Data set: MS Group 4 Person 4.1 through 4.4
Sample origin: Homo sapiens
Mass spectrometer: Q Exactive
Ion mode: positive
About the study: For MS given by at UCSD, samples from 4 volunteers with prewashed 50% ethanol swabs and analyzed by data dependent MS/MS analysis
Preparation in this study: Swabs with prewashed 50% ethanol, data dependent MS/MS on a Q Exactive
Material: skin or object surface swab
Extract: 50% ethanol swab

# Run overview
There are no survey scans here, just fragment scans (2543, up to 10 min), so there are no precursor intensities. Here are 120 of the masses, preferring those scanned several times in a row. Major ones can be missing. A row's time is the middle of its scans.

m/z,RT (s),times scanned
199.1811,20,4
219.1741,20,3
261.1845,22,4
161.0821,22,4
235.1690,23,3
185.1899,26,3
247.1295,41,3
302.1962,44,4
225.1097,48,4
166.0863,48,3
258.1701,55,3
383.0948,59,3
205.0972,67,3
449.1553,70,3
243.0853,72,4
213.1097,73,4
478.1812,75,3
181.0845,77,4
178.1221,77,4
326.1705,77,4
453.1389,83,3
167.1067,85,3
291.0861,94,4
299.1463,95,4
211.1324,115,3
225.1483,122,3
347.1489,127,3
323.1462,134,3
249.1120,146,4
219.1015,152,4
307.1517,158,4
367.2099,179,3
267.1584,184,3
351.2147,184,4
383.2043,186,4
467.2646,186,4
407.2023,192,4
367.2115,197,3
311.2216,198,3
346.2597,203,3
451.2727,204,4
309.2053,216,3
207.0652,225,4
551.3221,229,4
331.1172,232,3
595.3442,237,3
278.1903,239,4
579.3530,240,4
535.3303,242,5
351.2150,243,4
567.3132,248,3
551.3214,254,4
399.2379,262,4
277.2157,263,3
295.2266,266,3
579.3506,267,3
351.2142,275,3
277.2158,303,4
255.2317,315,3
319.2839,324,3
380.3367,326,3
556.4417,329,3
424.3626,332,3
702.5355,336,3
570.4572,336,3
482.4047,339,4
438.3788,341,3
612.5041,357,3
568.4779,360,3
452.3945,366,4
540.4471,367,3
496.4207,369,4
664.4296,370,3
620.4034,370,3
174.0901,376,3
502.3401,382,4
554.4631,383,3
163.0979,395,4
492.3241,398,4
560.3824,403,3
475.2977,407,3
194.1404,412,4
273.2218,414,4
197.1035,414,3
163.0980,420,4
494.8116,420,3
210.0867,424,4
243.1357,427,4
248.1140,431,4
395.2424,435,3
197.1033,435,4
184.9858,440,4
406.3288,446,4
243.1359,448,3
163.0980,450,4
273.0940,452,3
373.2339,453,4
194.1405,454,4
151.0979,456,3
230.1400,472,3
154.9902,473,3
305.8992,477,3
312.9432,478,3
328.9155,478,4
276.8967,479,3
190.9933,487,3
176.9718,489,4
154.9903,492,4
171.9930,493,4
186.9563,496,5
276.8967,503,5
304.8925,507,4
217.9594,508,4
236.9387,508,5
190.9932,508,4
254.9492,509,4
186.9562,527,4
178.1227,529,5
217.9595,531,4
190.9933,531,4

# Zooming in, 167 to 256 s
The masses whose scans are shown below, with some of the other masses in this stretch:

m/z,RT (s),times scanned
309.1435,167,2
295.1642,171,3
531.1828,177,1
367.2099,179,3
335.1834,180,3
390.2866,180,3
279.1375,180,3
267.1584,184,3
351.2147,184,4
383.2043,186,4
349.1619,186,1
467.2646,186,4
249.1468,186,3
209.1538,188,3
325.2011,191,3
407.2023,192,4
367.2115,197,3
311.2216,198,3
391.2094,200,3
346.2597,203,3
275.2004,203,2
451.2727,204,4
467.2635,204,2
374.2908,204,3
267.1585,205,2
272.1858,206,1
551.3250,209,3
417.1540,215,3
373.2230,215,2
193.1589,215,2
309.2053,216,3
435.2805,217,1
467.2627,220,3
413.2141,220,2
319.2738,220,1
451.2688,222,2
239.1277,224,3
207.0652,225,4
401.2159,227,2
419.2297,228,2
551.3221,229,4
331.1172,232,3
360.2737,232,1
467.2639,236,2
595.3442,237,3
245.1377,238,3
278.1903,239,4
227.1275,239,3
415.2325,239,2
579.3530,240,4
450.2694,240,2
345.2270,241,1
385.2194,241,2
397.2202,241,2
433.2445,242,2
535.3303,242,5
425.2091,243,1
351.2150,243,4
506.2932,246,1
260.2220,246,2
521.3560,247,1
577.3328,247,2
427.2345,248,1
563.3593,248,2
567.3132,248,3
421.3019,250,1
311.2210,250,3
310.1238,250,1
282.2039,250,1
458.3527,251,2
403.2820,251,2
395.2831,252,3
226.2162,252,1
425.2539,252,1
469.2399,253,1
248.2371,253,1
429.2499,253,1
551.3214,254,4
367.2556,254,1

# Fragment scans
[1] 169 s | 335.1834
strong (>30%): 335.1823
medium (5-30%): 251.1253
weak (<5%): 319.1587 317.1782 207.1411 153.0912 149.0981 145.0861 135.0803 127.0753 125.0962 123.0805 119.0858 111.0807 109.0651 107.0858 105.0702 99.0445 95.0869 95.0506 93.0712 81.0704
Tentative composition C17H28NaO5+. This ion alone may not settle the call.

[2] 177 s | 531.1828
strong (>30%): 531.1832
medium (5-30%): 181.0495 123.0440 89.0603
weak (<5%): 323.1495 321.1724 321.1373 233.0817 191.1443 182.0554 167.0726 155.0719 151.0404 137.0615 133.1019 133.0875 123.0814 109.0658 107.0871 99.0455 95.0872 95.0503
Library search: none. Formula: undetermined. Fragments with one fitting formula: 133.1019 C10H13+, 123.0440 C7H7O2+, 89.0603 C4H9O2+. Often a marker: 89.0603 (polyethylene glycol unit); isomers are possible.

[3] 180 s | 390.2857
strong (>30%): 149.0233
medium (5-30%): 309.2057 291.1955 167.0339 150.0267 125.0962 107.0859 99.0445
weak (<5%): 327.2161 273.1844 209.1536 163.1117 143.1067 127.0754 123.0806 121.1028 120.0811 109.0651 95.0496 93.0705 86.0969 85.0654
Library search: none. Formula: undetermined. Fragments with one fitting formula: 125.0962 C8H13O+, 107.0859 C8H11+, 99.0445 C5H7O2+.

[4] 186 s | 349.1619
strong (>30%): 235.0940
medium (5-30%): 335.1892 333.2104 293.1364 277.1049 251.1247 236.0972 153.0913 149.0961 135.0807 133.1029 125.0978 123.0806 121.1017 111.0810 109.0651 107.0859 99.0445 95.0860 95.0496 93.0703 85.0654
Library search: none. Formula: undetermined. Fragments with one fitting formula: 153.0913 C9H13O2+, 149.0961 C10H13O+, 135.0807 C9H11O+, 123.0806 C8H11O+, 121.1017 C9H13+, 111.0810 C7H11O+, 109.0651 C7H9O+, 107.0859 C8H11+, 99.0445 C5H7O2+, 95.0860 C7H11+, 95.0496 C6H7O+, 93.0703 C7H9+, 85.0654 C5H9O+.

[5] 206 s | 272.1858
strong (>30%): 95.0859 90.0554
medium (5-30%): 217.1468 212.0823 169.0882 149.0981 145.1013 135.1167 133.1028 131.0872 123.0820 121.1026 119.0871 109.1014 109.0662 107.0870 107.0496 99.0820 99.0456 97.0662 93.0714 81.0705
Likely formula C14H25NO4 ([M+H]+, ion C14H26NO4+).

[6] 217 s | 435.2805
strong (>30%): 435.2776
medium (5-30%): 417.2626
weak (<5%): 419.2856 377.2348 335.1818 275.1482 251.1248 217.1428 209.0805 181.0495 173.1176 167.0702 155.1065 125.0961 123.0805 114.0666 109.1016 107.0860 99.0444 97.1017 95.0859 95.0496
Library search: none. Formula: undetermined. Fragments with one fitting formula: 173.1176 C9H17O3+, 125.0961 C8H13O+, 123.0805 C8H11O+, 114.0666 C4H8N3O+, 109.1016 C8H13+, 107.0860 C8H11+, 99.0444 C5H7O2+, 97.1017 C7H13+, 95.0859 C7H11+, 95.0496 C6H7O+.

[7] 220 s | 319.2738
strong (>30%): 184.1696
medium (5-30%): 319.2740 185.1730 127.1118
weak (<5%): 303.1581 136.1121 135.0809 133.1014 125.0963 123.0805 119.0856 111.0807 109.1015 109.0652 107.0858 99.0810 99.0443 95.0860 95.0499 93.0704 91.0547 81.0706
[M]+ of C20H35N2O; best candidate, uncertain: benzyl-dimethyl-[3-(octanoylamino)propyl]azanium, CCCCCCCC(=O)NCCC[N+](C)(C)Cc1ccccc1. Estimated probability 0.54. Likely class: Benzene and substituted derivatives.
Annotated peaks: 127.1118 C8H15O+; 184.1696 C11H22NO+; 319.2740 precursor
Candidates for C20H35N2O [M]+, with the chance of each: benzyl-dimethyl-[3-(octanoylamino)propyl]azanium, CCCCCCCC(=O)NCCC[N+](C)(C)Cc1ccccc1: 0.54; benzyl-dimethyl-[2-(octanoylamino)propyl]azanium, CCCCCCCC(=O)NC(C)C[N+](C)(C)Cc1ccccc1: 0.05; something else: 0.41

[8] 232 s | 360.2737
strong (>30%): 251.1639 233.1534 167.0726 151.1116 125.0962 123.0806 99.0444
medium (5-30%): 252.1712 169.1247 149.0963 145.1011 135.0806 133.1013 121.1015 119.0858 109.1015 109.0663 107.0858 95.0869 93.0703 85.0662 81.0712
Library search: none. Tentative formulas, best first: C19H38NO5+, score 0.16. Fragments with one fitting formula: 151.1116 C10H15O+, 149.0963 C10H13O+, 145.1011 C11H13+, 135.0806 C9H11O+, 133.1013 C10H13+, 125.0962 C8H13O+, 123.0806 C8H11O+, 121.1015 C9H13+, 119.0858 C9H11+, 109.1015 C8H13+, 107.0858 C8H11+, 99.0444 C5H7O2+, 93.0703 C7H9+.

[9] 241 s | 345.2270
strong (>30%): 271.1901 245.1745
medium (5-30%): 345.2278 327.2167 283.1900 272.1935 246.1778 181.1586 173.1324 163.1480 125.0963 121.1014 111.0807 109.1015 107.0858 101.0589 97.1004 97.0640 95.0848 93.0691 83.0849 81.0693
Likely formula C18H32O6 ([M+H]+, ion C18H33O6+). Estimated probability 0.80.
Annotated peaks: 81.0693 C6H9+; 83.0849 C6H11+; 93.0691 C7H9+; 95.0848 C7H11+; 97.0640 C6H9O+; 97.1004 C7H13+; 101.0589 C5H9O2+; 107.0858 C8H11+; 109.1015 C8H13+; 111.0807 C7H11O+; 121.1014 C9H13+; 125.0963 C8H13O+; 163.1480 C12H19+; 173.1324 C13H17+; 181.1586 C12H21O+; 245.1745 C13H25O4+; 271.1901 C15H27O4+; 283.1900 C16H27O4+; 327.2167 C18H31O5+; 345.2278 precursor

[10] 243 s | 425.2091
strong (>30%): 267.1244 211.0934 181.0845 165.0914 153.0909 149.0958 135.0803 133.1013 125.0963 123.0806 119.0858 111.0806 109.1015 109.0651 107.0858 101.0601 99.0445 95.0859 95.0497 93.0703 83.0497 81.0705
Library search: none. Formula: undetermined. Fragments with one fitting formula: 165.0914 C10H13O2+, 135.0803 C9H11O+, 133.1013 C10H13+, 125.0963 C8H13O+, 123.0806 C8H11O+, 119.0858 C9H11+, 111.0806 C7H11O+, 109.1015 C8H13+, 109.0651 C7H9O+, 107.0858 C8H11+, 101.0601 C5H9O2+, 99.0445 C5H7O2+, 95.0859 C7H11+, 95.0497 C6H7O+, 93.0703 C7H9+, 83.0497 C5H7O+, 81.0705 C6H9+.

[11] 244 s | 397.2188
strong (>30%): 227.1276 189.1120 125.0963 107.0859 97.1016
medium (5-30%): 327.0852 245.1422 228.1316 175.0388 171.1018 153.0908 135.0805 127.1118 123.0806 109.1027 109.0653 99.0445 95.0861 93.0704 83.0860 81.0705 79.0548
Tentative composition C19H34NaO7+. This ion alone may not settle the call. Estimated probability 0.71.
Annotated peaks: 79.0548 C6H7+; 81.0705 C6H9+; 83.0860 C6H11+; 93.0704 C7H9+; 95.0861 C7H11+; 97.1016 C7H13+; 99.0445 C5H7O2+; 107.0859 C8H11+; 109.0653 C7H9O+; 123.0806 C8H11O+; 125.0963 C8H13O+; 127.1118 C8H15O+; 135.0805 C9H11O+; 153.0908 C9H13O2+; 171.1018 C9H15O3+; 175.0388 C10H7O3+; 189.1120 C9H17O4+; 227.1276 C12H19O4+

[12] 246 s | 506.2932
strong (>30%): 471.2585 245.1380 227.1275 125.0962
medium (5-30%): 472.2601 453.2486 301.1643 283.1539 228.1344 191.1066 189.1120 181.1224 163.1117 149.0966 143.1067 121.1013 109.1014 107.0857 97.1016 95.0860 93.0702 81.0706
Tentative composition C24H44NO10+. Estimated probability 0.88.
Annotated peaks: 81.0706 C6H9+; 93.0702 C7H9+; 95.0860 C7H11+; 97.1016 C7H13+; 107.0857 C8H11+; 109.1014 C8H13+; 121.1013 C9H13+; 125.0962 C8H13O+; 143.1067 C8H15O2+; 149.0966 C10H13O+; 163.1117 C11H15O+; 181.1224 C11H17O2+; 189.1120 C9H17O4+; 191.1066 C12H15O2+; 227.1275 C12H19O4+; 245.1380 C12H21O5+; 283.1539 C15H23O5+; 301.1643 C15H25O6+; 453.2486 C24H37O8+; 471.2585 C24H39O9+

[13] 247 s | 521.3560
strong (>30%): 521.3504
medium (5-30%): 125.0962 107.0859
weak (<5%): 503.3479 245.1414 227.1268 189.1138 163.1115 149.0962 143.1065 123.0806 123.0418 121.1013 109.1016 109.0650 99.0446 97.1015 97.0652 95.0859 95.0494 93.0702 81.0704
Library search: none. Formula: undetermined. Fragments with one fitting formula: 149.0962 C10H13O+, 143.1065 C8H15O2+, 125.0962 C8H13O+, 123.0806 C8H11O+, 121.1013 C9H13+, 109.1016 C8H13+, 109.0650 C7H9O+, 107.0859 C8H11+, 99.0446 C5H7O2+, 97.1015 C7H13+, 97.0652 C6H9O+, 95.0859 C7H11+, 95.0494 C6H7O+, 93.0702 C7H9+, 81.0704 C6H9+.

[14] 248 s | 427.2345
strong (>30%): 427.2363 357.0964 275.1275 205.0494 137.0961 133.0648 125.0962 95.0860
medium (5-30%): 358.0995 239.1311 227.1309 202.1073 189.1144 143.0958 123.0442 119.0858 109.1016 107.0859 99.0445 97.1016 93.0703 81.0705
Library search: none. Formula: undetermined. Fragments with one fitting formula: 137.0961 C9H13O+, 125.0962 C8H13O+, 123.0442 C7H7O2+, 119.0858 C9H11+, 109.1016 C8H13+, 107.0859 C8H11+, 99.0445 C5H7O2+, 97.1016 C7H13+, 95.0860 C7H11+, 93.0703 C7H9+, 81.0705 C6H9+.

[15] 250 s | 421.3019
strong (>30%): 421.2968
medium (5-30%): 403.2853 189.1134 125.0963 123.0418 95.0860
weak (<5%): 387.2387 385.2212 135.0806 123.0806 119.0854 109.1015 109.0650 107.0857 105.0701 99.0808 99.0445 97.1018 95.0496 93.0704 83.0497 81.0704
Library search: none. Formula: undetermined. Fragments with one fitting formula: 135.0806 C9H11O+, 125.0963 C8H13O+, 123.0806 C8H11O+, 119.0854 C9H11+, 109.1015 C8H13+, 109.0650 C7H9O+, 107.0857 C8H11+, 105.0701 C8H9+, 99.0808 C6H11O+, 99.0445 C5H7O2+, 97.1018 C7H13+, 95.0860 C7H11+, 95.0496 C6H7O+, 93.0704 C7H9+, 83.0497 C5H7O+, 81.0704 C6H9+.

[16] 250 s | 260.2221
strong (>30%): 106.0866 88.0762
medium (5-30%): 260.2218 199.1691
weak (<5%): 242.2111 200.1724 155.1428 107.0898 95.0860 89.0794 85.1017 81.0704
Likely N,N-bis(2-hydroxyethyl)decanamide, CCCCCCCCCC(=O)N(CCO)CCO (C14H29NO3, [M+H]+). Estimated probability 0.77. Likely class: Fatty Acyls.
Annotated peaks: 88.0762 C4H10NO+; 106.0866 C4H12NO2+ from *N(CCO)CCO; 199.1691 C12H23O2+; 260.2218 precursor
Candidates for C14H29NO3 [M+H]+, with the chance of each: N,N-bis(2-hydroxyethyl)decanamide, CCCCCCCCCC(=O)N(CCO)CCO: 0.77; something else: 0.23

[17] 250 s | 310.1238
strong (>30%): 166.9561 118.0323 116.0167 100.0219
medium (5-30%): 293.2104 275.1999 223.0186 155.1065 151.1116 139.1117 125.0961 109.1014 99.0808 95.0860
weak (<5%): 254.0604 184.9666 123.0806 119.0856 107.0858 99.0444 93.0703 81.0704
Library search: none. Formula: undetermined. Fragments with one fitting formula: 155.1065 C9H15O2+, 151.1116 C10H15O+, 139.1117 C9H15O+, 125.0961 C8H13O+, 109.1014 C8H13+, 99.0808 C6H11O+, 95.0860 C7H11+.

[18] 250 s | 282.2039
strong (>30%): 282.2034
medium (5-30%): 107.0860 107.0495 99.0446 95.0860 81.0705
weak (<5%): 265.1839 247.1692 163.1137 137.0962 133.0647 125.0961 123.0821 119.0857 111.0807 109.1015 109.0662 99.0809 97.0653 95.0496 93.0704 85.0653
Appears at about the same time as scan 16, and together they fit one molecule, C14H29NO3, as [M+H]+ there and [M+Na]+ here. Likely N,N-bis(2-hydroxyethyl)decanamide, CCCCCCCCCC(=O)N(CCO)CCO (C14H29NO3, [M+Na]+). Estimated probability 0.73. Likely class: Fatty Acyls. This ion alone may not settle the call.
Annotated peaks: 81.0705 C6H9+; 85.0653 C5H9O+; 93.0704 C7H9+; 95.0496 C6H7O+; 95.0860 C7H11+; 97.0653 C6H9O+; 99.0446 C5H7O2+; 99.0809 C6H11O+; 107.0495 C7H7O+; 107.0860 C8H11+; 109.1015 C8H13+; 111.0807 C7H11O+; 119.0857 C9H11+; 125.0961 C8H13O+; 137.0962 C9H13O+; 282.2034 precursor

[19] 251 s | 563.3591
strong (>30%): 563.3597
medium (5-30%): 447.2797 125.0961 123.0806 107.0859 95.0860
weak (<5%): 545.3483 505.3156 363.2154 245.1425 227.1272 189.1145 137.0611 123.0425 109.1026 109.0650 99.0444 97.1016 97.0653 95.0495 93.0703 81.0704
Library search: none. Tentative formulas, best first: C33H47N4O4+, score 0.21. Mass differences fit H2O to 545.3483. Fragments with one fitting formula: 125.0961 C8H13O+, 123.0806 C8H11O+, 109.0650 C7H9O+, 107.0859 C8H11+, 99.0444 C5H7O2+, 97.1016 C7H13+, 97.0653 C6H9O+, 95.0860 C7H11+, 95.0495 C6H7O+, 93.0703 C7H9+, 81.0704 C6H9+.

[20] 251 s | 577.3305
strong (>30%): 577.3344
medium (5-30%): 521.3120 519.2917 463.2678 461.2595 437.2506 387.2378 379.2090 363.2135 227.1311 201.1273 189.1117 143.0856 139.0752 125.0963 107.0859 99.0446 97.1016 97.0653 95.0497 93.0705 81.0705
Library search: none. Tentative formulas, best first: C27H49N2O11+, score 0.08. Fragments with one fitting formula: 143.0856 C11H11+, 125.0963 C8H13O+, 107.0859 C8H11+, 99.0446 C5H7O2+, 97.1016 C7H13+, 97.0653 C6H9O+, 95.0497 C6H7O+, 93.0705 C7H9+, 81.0705 C6H9+.

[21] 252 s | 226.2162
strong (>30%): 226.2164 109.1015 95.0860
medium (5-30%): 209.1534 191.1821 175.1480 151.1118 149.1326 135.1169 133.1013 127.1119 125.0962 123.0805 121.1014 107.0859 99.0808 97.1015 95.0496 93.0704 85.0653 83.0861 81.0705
Tentative composition C14H28NO+. Possibly formed in the source. Estimated probability 0.74.
Annotated peaks: 81.0705 C6H9+; 83.0861 C6H11+; 85.0653 C5H9O+; 93.0704 C7H9+; 95.0496 C6H7O+; 95.0860 C7H11+; 97.1015 C7H13+; 99.0808 C6H11O+; 107.0859 C8H11+; 109.1015 C8H13+; 121.1014 C9H13+; 123.0805 C8H11O+; 125.0962 C8H13O+; 127.1119 C8H15O+; 149.1326 C11H17+; 226.2164 precursor

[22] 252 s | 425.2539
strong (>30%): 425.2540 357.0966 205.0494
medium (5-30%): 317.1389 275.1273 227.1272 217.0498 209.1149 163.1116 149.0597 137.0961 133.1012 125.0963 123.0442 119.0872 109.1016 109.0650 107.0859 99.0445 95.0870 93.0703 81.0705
Tentative composition C23H37O7+. This ion alone may not settle the call. Estimated probability 0.51.
Annotated peaks: 81.0705 C6H9+; 93.0703 C7H9+; 99.0445 C5H7O2+; 107.0859 C8H11+; 109.0650 C7H9O+; 109.1016 C8H13+; 123.0442 C7H7O2+; 125.0963 C8H13O+; 133.1012 C10H13+; 137.0961 C9H13O+; 149.0597 C9H9O2+; 163.1116 C11H15O+; 205.0494 C11H9O4+; 217.0498 C12H9O4+; 227.1272 C12H19O4+; 425.2540 precursor

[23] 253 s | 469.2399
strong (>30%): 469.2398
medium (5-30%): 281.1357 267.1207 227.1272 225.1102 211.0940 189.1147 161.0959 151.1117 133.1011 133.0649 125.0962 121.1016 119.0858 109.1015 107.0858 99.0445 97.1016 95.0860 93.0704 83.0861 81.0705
Tentative composition C22H38NaO9+.
Annotated peaks: 81.0705 C6H9+; 83.0861 C6H11+; 93.0704 C7H9+; 95.0860 C7H11+; 97.1016 C7H13+; 99.0445 C5H7O2+; 107.0858 C8H11+; 109.1015 C8H13+; 119.0858 C9H11+; 121.1016 C9H13+; 125.0962 C8H13O+; 133.0649 C9H9O+; 133.1011 C10H13+; 151.1117 C10H15O+; 161.0959 C11H13O+; 211.0940 C9H16NaO4+; 225.1102 C10H18NaO4+; 227.1272 C12H19O4+; 267.1207 C12H20NaO5+; 281.1357 C13H22NaO5+; 469.2398 precursor

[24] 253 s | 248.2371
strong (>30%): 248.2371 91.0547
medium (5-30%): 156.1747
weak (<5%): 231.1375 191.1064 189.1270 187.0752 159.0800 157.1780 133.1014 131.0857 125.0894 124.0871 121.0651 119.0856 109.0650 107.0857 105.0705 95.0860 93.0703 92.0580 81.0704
Likely formula C17H30N ([M]+, ion C17H30N+). Estimated probability 0.72. Likely class: Benzene and substituted derivatives.
Annotated peaks: 91.0547 C7H7+; 156.1747 C10H22N+; 248.2371 precursor
Candidates for C17H30N [M]+, with the chance of each: Benzyl-dimethyl-octylammonium, CCCCCCCC[N+](C)(C)Cc1ccccc1: 0.20; something else: 0.80

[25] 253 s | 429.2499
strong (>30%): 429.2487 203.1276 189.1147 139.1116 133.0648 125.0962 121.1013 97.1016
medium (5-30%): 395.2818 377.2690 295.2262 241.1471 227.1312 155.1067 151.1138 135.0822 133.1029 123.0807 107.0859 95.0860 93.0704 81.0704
Ion formula C22H37O8+; adduct and structure open. This scan alone may not settle the call. Estimated probability 0.95.
Annotated peaks: 81.0704 C6H9+; 93.0704 C7H9+; 95.0860 C7H11+; 97.1016 C7H13+; 107.0859 C8H11+; 121.1013 C9H13+; 123.0807 C8H11O+; 125.0962 C8H13O+; 133.0648 C9H9O+; 139.1116 C9H15O+; 155.1067 C9H15O2+; 203.1276 C10H19O4+; 295.2262 C18H31O3+; 429.2487 precursor

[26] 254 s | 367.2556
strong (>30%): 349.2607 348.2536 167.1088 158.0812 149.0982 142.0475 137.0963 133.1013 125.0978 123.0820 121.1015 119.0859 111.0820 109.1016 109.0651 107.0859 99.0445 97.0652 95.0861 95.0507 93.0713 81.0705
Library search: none. Formula: undetermined. Fragments with one fitting formula: 158.0812 C7H12NO3+, 137.0963 C9H13O+, 133.1013 C10H13+, 121.1015 C9H13+, 119.0859 C9H11+, 109.1016 C8H13+, 109.0651 C7H9O+, 107.0859 C8H11+, 99.0445 C5H7O2+, 97.0652 C6H9O+, 95.0861 C7H11+, 81.0705 C6H9+.

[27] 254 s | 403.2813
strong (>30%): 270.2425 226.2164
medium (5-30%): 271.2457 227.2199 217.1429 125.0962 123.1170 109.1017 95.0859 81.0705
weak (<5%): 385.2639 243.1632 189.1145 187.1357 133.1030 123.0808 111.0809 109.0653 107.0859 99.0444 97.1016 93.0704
Tentative composition C20H39N2O6+. Estimated probability 0.67.
Annotated peaks: 81.0705 C6H9+; 93.0704 C7H9+; 95.0859 C7H11+; 97.1016 C7H13+; 107.0859 C8H11+; 109.1017 C8H13+; 123.1170 C9H15+; 125.0962 C8H13O+; 217.1429 C11H21O4+; 226.2164 C14H28NO+; 270.2425 C16H32NO2+
Candidates for C20H38N2O6 [M+H]+, with the chance of each: CCCCCCCCCCCC(=O)N(CCO)CCN(CC(=O)O)CC(=O)O: 0.28; CCCCCCCCCCCC(=O)NCCN(CCOCC(=O)O)CC(=O)O: 0.10; something else: 0.62

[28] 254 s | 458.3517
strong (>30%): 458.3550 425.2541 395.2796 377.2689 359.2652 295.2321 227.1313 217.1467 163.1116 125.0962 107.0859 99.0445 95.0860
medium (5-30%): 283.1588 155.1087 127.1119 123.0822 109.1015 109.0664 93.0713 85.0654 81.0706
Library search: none. Formula: undetermined. Fragments with one fitting formula: 163.1116 C11H15O+, 127.1119 C8H15O+, 125.0962 C8H13O+, 109.1015 C8H13+, 107.0859 C8H11+, 99.0445 C5H7O2+, 95.0860 C7H11+, 85.0654 C5H9O+, 81.0706 C6H9+.

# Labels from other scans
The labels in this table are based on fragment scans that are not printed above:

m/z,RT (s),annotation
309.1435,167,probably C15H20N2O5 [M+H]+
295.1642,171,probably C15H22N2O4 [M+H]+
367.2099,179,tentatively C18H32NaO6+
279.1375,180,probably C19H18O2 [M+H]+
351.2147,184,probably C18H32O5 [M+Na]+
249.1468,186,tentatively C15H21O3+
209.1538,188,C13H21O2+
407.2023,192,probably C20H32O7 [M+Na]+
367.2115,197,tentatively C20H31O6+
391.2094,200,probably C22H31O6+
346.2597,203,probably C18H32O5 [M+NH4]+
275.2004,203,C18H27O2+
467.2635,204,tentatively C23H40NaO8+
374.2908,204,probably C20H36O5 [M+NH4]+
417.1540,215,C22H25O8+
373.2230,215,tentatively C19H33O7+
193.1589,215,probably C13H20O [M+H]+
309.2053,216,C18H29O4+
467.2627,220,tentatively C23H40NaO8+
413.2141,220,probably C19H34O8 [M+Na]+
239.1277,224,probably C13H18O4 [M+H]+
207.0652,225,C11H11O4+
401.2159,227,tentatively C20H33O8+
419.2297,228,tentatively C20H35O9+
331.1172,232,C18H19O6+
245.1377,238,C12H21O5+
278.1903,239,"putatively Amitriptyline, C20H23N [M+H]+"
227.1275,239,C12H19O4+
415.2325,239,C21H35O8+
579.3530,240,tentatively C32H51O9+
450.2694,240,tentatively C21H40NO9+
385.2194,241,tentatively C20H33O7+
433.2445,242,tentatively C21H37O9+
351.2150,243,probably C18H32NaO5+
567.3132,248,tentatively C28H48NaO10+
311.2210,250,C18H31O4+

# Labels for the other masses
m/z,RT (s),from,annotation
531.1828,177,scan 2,unknown
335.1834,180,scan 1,tentatively C17H28NaO5+
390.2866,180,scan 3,unknown
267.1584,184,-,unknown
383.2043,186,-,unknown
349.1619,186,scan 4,unknown
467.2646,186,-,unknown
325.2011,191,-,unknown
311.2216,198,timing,probably [M+H-H2O]+ of the molecule that gives 346.2597 (C18H32O5)
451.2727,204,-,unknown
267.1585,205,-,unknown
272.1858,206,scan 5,probably C14H25NO4 [M+H]+
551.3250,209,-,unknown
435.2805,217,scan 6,unknown
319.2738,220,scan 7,"tentatively benzyl-dimethyl-[3-(octanoylamino)propyl]azanium, C20H35N2O [M]+, usually a lab contaminant"
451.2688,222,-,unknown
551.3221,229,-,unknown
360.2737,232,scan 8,unknown
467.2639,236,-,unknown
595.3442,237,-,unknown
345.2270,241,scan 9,probably C18H32O6 [M+H]+
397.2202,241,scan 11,tentatively C19H34NaO7+
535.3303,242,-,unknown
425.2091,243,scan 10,unknown
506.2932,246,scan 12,tentatively C24H44NO10+
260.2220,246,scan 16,"likely N,N-bis(2-hydroxyethyl)decanamide, C14H29NO3 [M+H]+, usually a lab contaminant"
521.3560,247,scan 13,unknown
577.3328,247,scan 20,unknown
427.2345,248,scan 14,unknown
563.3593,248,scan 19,unknown
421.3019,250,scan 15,unknown
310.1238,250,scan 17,unknown
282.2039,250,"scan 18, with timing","probably [M+Na]+ of the molecule that gives 260.2220 (likely N,N-bis(2-hydroxyethyl)decanamide), usually a lab contaminant"
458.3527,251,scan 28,unknown
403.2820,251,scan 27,tentatively C20H39N2O6+
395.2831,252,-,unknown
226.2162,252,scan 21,tentatively C14H28NO+
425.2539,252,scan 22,tentatively C23H37O7+
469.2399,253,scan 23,tentatively C22H38NaO9+
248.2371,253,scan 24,probably C17H30N [M]+
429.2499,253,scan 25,probably C22H37O8+
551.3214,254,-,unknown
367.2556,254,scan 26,unknown

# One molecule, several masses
- At 203 s, 2 masses probably come from one molecule, C18H32O5: 346.2597 [M+NH4]+ and 311.2216 [M+H-H2O]+.
- At 246 s, 2 masses probably come from one molecule, likely N,N-bis(2-hydroxyethyl)decanamide (C14H29NO3), usually a lab contaminant: 260.2220 [M+H]+ and 282.2039 [M+Na]+.